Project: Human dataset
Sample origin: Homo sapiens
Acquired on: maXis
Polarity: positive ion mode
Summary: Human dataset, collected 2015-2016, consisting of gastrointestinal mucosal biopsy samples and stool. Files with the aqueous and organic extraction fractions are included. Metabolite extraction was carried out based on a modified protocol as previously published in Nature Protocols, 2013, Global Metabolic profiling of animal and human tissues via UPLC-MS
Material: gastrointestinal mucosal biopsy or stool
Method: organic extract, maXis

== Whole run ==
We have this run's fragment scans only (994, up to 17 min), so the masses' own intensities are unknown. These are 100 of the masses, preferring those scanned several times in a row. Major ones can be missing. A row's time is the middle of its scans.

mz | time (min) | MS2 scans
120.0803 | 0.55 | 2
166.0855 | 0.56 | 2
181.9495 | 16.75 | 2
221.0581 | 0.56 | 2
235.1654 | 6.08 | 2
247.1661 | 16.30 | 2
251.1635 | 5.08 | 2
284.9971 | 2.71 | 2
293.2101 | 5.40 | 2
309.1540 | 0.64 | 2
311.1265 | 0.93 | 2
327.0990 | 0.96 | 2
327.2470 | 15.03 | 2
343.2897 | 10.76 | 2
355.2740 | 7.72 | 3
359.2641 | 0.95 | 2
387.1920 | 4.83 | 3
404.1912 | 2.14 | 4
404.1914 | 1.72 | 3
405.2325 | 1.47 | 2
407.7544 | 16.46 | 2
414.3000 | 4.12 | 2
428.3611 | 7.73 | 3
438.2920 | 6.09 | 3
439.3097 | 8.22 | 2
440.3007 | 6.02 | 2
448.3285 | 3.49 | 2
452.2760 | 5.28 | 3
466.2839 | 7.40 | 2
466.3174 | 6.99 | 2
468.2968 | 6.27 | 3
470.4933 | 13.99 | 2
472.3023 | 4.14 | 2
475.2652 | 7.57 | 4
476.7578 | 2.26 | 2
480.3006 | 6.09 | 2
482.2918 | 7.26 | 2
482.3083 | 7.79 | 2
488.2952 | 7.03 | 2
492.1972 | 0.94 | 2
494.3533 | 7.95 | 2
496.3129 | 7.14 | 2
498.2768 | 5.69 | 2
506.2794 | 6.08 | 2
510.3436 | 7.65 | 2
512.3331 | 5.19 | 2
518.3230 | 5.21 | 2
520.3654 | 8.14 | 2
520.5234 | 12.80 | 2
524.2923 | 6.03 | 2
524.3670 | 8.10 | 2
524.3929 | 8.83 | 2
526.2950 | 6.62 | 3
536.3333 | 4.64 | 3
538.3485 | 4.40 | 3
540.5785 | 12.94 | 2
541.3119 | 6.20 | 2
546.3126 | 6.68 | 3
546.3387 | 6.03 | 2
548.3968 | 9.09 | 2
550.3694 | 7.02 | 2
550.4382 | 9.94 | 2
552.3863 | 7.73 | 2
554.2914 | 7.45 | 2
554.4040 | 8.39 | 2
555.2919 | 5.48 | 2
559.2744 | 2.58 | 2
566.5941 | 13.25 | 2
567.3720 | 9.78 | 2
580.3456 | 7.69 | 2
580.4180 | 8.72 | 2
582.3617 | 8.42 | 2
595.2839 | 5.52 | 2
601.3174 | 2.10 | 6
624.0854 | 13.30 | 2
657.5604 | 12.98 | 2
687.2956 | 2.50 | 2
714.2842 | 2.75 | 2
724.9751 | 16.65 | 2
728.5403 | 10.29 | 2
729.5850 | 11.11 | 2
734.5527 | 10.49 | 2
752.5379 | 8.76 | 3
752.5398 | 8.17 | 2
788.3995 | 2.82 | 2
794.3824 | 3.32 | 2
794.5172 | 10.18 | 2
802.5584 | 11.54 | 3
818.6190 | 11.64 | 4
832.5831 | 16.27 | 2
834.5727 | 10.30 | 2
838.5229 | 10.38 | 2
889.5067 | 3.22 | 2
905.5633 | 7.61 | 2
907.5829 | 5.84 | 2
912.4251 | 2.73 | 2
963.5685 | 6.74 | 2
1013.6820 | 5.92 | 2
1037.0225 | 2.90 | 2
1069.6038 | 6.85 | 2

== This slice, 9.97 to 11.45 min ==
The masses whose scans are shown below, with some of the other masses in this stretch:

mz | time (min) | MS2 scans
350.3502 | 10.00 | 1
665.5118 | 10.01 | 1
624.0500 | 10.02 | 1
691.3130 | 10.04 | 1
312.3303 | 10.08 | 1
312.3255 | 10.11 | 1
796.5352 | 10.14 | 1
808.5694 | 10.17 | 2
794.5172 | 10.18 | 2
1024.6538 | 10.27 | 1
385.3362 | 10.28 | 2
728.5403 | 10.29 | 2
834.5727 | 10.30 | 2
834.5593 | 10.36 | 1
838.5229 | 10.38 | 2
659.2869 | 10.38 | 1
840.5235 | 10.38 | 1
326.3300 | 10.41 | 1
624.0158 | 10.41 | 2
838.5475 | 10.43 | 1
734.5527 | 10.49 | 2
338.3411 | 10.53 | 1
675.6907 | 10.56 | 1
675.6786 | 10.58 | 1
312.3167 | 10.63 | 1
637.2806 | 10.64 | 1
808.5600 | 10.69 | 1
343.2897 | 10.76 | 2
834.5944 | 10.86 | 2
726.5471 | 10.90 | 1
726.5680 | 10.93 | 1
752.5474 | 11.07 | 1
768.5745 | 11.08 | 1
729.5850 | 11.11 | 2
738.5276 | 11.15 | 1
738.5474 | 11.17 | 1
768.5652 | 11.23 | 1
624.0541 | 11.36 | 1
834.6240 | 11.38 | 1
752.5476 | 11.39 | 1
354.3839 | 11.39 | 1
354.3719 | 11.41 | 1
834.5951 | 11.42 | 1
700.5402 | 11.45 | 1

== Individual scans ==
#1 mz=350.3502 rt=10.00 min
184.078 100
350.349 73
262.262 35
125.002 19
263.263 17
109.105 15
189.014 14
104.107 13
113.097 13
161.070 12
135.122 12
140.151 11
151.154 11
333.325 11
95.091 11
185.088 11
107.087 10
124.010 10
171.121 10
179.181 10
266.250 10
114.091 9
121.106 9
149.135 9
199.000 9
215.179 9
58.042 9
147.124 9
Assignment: By mass alone: 147.124 C5H15N4O+, 104.107 C5H14NO+.

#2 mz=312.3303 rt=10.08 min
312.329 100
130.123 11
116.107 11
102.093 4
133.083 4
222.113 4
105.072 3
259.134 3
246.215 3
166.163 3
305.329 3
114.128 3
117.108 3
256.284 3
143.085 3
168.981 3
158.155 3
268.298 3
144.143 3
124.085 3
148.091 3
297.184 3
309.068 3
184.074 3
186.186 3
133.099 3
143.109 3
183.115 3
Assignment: No annotation.

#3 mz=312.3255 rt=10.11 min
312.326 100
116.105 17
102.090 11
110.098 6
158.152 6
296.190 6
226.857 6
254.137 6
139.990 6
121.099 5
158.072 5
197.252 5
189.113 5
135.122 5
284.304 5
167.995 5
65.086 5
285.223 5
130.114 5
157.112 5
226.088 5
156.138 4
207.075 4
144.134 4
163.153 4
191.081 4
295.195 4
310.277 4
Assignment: Best ion formula, uncertain: C20H42NO+.

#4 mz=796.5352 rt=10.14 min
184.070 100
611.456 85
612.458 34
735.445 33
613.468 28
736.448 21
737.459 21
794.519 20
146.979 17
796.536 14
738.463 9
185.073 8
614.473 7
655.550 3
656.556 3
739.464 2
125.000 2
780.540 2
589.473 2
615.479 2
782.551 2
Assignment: Best ion formula, uncertain: C42H80NNaO9P+.

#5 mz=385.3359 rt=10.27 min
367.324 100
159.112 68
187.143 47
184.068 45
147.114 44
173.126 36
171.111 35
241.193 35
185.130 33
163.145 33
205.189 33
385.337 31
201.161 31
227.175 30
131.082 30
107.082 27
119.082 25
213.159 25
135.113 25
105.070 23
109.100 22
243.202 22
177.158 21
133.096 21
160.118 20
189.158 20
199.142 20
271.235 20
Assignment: Precursor loses H2O to 367.324. By mass alone: 105.070 C8H9+.

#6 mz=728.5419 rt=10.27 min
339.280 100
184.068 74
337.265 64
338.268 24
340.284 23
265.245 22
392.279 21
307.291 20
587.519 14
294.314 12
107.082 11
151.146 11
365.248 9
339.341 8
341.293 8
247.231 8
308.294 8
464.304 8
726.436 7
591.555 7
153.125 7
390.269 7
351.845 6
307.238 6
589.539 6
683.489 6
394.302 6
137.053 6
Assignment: Precursor loses C2H8NO4P to 587.519.

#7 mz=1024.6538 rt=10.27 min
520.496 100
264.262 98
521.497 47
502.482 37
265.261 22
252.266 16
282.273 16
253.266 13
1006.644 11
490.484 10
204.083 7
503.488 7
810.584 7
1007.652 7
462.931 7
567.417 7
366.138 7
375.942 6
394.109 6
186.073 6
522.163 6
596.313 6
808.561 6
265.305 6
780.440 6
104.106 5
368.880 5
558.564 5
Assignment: Precursor loses H2O to 1006.644. By mass alone: 104.106 C5H14NO+.

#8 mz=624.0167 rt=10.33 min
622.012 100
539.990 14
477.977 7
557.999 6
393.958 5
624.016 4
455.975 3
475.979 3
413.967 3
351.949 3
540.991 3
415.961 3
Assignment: Likely inorganic or metal-containing ion.

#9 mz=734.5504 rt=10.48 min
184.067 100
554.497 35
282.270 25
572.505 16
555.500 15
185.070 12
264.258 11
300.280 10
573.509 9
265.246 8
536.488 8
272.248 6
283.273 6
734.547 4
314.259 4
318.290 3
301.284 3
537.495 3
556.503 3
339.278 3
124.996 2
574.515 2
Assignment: Best ion formula, uncertain: C43H77NO6P+. A better scan would help confirm this. Some main peaks are unassigned, so the spectrum may be mixed.

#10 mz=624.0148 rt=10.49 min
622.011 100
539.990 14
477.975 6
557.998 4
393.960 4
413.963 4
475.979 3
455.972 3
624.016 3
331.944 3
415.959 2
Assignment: Likely inorganic or metal-containing ion.

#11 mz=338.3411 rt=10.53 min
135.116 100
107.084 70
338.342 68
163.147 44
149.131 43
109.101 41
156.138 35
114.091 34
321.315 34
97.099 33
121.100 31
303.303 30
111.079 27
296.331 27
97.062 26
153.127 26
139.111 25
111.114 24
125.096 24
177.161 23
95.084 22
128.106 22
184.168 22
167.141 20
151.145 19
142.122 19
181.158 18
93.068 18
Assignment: C22H43NO, seen as [M+H]+: FA 22:1 amide. Belongs to fatty acid amide.
Assigned peaks:
- 95.084 C7H11+
- 97.099 C7H13+
- 107.084 C8H11+
- 109.101 C8H13+
- 114.091 C6H12NO+
- 121.100 C9H13+
- 125.096 C8H13O+
- 128.106 C7H14NO+
- 135.116 C10H15+
- 139.111 C9H15O+
- 142.122 C8H16NO+
- 149.131 C11H17+
- 153.127 C10H17O+
- 156.138 C9H18NO+
- 163.147 C12H19+
- 167.141 C11H19O+
- 177.161 C13H21+
- 181.158 C12H21O+
- 184.168 C11H22NO+
- 296.331 C20H42N+
- 303.303 C22H39+
- 321.315 C22H41O+
- 338.342 C22H44NO+ precursor

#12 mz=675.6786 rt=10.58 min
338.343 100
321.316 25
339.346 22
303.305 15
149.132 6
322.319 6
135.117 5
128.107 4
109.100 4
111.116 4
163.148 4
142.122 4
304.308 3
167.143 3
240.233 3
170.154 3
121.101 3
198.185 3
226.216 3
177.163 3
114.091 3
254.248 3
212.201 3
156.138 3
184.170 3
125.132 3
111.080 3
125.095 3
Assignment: Elutes with scan 11, and together they fit one molecule, C22H43NO, as [M+H]+ there and [2M+H]+ here. The ion is then C44H87N2O2+.

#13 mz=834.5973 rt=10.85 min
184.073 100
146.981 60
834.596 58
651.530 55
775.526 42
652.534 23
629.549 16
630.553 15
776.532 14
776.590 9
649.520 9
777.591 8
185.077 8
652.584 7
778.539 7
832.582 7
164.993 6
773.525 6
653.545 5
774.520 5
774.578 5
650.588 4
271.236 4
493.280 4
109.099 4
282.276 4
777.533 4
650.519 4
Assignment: Tentatively the lipid PC 40:6 (C48H84NO8P, [M+H]+). A better scan would help confirm this.
Assigned peaks:
- 164.993 C4H6O5P+
- 184.073 C5H15NO4P+
- 629.549 C41H73O4+
- 649.520 C43H69O4+
- 652.584 C40H78NO5+
- 774.578 C46H81NO6P+
- 775.526 C45H76O8P+
- 776.590 C46H83NO6P+
- 778.539 C44H77NO8P+
- 834.596 C48H85NO8P+ precursor

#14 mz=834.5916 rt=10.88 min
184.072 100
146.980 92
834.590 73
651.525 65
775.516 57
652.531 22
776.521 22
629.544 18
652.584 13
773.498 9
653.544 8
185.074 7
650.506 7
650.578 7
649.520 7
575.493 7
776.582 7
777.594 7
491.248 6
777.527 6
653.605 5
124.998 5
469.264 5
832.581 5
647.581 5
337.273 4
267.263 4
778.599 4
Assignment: Tentatively the lipid PC 40:6 (C48H84NO8P, [M+H]+). A better scan would help confirm this.
Assigned peaks:
- 124.998 C2H6O4P+
- 184.072 C5H15NO4P+
- 337.273 C21H37O3+
- 629.544 C41H73O4+
- 649.520 C43H69O4+
- 652.584 C40H78NO5+
- 653.605 C41H81O5+
- 775.516 C45H76O8P+
- 834.590 C48H85NO8P+ precursor

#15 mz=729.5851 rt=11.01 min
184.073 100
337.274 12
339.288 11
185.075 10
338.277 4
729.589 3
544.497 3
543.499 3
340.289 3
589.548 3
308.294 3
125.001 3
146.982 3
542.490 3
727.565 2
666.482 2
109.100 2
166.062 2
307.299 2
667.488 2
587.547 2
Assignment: [M+H]+ of SM 36:2;O2, C41H81N2O6P.
Assigned peaks:
- 184.073 C5H15NO4P+
- 729.589 C41H82N2O6P+ precursor

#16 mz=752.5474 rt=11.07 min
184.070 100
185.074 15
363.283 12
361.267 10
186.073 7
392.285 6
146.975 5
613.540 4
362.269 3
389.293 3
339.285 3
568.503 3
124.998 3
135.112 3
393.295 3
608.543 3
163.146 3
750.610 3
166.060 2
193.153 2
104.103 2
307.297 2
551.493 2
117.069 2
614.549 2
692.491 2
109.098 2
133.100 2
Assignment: Best ion formula, uncertain: C41H80NNaO7P+. Another ion of the same compound would help confirm this.
Assigned peaks:
- 361.267 C21H38NaO3+
- 363.283 C21H40NaO3+

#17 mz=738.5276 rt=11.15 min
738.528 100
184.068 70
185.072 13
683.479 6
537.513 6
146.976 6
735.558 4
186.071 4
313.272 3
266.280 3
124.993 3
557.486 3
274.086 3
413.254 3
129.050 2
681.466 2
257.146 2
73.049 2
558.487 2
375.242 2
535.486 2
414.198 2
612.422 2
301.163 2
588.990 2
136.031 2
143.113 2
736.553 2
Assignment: Best ion formula, uncertain: C40H77KNO8+. Another ion of the same compound would help confirm this.

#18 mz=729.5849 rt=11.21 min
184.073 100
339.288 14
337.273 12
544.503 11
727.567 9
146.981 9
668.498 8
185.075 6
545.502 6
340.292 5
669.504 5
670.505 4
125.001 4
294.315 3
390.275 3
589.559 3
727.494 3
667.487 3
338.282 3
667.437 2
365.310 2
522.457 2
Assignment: Likely the lipid SM 36:2;O2 (C41H81N2O6P, [M+H]+).
Assigned peaks:
- 184.073 C5H15NO4P+
- 544.503 C36H66NO2+

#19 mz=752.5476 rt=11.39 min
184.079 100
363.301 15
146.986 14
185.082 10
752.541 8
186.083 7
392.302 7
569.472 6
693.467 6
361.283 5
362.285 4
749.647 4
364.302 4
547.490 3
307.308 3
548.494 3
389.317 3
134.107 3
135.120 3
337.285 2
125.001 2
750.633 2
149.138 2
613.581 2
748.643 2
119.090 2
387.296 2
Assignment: Best ion formula, uncertain: C41H80NNaO7P+. Another ion of the same compound would help confirm this.

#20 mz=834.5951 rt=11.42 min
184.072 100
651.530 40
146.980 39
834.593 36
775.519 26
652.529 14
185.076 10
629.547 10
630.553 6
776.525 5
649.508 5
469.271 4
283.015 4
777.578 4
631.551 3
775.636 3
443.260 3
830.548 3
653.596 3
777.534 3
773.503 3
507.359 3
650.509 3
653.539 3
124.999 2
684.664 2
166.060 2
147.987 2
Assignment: Tentatively the lipid PC 40:6 (C48H84NO8P, [M+H]+). A better scan would help confirm this.
Assigned peaks:
- 184.072 C5H15NO4P+
- 629.547 C41H73O4+
- 649.508 C36H74O7P+
- 775.519 C45H76O8P+
- 834.593 C48H85NO8P+ precursor

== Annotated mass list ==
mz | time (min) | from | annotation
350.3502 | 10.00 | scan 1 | not assigned
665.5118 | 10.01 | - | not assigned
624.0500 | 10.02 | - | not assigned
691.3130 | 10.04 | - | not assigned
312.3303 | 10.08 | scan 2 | not assigned
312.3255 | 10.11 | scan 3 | tentatively C20H42NO+
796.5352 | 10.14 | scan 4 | tentatively C42H80NNaO9P+
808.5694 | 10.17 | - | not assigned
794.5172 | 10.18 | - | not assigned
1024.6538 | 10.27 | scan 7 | not assigned
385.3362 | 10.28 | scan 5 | not assigned
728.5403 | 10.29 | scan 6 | not assigned
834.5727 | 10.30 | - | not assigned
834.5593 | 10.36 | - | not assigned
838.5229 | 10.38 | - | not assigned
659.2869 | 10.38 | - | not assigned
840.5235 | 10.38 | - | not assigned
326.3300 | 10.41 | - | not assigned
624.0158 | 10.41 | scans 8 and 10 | probably an inorganic or metal-containing ion
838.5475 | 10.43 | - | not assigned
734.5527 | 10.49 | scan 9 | tentatively C43H77NO6P+ (the spectrum may be mixed)
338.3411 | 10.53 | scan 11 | putatively FA 22:1 amide, C22H43NO [M+H]+, usually a lab contaminant
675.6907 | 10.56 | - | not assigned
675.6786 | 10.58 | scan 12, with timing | probably [2M+H]+ of the molecule that gives 338.3411 (putatively FA 22:1 amide), usually a lab contaminant
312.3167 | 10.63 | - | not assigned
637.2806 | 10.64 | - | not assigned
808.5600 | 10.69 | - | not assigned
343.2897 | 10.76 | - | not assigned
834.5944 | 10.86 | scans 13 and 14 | tentatively PC 40:6, C48H84NO8P [M+H]+
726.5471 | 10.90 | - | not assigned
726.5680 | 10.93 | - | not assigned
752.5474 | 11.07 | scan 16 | tentatively C41H80NNaO7P+
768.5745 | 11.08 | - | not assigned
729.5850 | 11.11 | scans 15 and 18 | SM 36:2;O2, C41H81N2O6P [M+H]+
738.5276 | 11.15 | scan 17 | tentatively C40H77KNO8+
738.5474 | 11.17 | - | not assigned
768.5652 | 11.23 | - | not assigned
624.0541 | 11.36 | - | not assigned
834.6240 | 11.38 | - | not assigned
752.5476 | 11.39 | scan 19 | tentatively C41H80NNaO7P+
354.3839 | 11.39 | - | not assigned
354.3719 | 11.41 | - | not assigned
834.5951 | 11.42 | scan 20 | tentatively PC 40:6, C48H84NO8P [M+H]+
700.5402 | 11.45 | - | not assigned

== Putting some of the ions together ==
- At 10.53 min, 2 masses probably come from one molecule, putatively FA 22:1 amide (C22H43NO), usually a lab contaminant: 338.3411 [M+H]+ and 675.6786 [2M+H]+.